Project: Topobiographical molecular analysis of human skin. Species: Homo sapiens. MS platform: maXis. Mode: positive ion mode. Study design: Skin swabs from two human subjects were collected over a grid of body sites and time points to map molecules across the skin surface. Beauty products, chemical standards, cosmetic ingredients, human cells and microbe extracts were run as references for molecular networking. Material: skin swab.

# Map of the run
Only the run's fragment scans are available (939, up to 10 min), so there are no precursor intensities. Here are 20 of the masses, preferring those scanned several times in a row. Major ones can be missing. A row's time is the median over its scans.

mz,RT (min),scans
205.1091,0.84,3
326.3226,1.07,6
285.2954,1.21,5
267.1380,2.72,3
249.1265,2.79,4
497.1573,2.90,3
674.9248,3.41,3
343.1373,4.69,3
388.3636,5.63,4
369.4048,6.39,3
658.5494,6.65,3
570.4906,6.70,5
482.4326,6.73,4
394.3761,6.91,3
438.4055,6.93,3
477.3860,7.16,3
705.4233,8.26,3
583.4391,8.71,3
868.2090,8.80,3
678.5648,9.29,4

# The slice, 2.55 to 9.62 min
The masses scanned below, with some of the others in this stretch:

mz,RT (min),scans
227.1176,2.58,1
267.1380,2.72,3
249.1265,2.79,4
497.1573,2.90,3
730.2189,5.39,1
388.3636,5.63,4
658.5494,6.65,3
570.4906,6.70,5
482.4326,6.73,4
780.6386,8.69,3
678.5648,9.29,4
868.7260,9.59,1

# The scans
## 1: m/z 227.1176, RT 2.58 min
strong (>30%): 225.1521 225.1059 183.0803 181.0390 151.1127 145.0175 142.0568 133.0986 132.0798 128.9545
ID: Tentative composition C14H15N2O+. Another ion of the same compound would help confirm this.

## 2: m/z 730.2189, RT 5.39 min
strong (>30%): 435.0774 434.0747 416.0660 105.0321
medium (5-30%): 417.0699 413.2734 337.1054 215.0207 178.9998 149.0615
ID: Tentative composition C31H40NO19+. (p = 0.57).
Peak assignments: 434.0747 C12H20NO16+; 416.0660 C12H18NO15+; 337.1054 C20H17O5+; 105.0321 C7H5O+

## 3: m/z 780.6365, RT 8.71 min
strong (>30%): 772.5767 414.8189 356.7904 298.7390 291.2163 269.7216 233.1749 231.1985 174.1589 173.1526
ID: Tentatively the lipid HexCer 40:2;O3 (C46H87NO9, [M+H-H2O]+). (p = 0.56).
Peak assignments: 291.2163 C15H31O5+; 233.1749 C12H25O4+; 173.1526 C10H21O2+

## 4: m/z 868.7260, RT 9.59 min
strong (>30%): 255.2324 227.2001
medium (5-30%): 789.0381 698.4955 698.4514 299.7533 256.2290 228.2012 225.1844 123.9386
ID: Tentative composition C55H96NO6+. The selected precursor is its M+2 isotope peak. (p = 0.64)

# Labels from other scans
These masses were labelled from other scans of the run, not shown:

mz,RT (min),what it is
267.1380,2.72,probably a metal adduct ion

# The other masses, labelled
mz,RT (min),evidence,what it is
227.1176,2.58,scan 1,tentatively C14H15N2O+
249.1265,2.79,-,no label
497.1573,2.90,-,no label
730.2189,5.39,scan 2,tentatively C31H40NO19+
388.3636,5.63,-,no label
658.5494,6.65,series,"likely a PEG-type polymer or detergent, one of a series with steps of C2H4O"
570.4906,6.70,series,"likely a PEG-type polymer or detergent, one of a series with steps of C2H4O"
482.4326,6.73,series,"likely a PEG-type polymer or detergent, one of a series with steps of C2H4O"
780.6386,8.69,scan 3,"tentatively HexCer 40:2;O3, C46H87NO9 [M+H-H2O]+"
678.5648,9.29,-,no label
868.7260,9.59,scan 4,perhaps an isotope peak of C55H96NO6+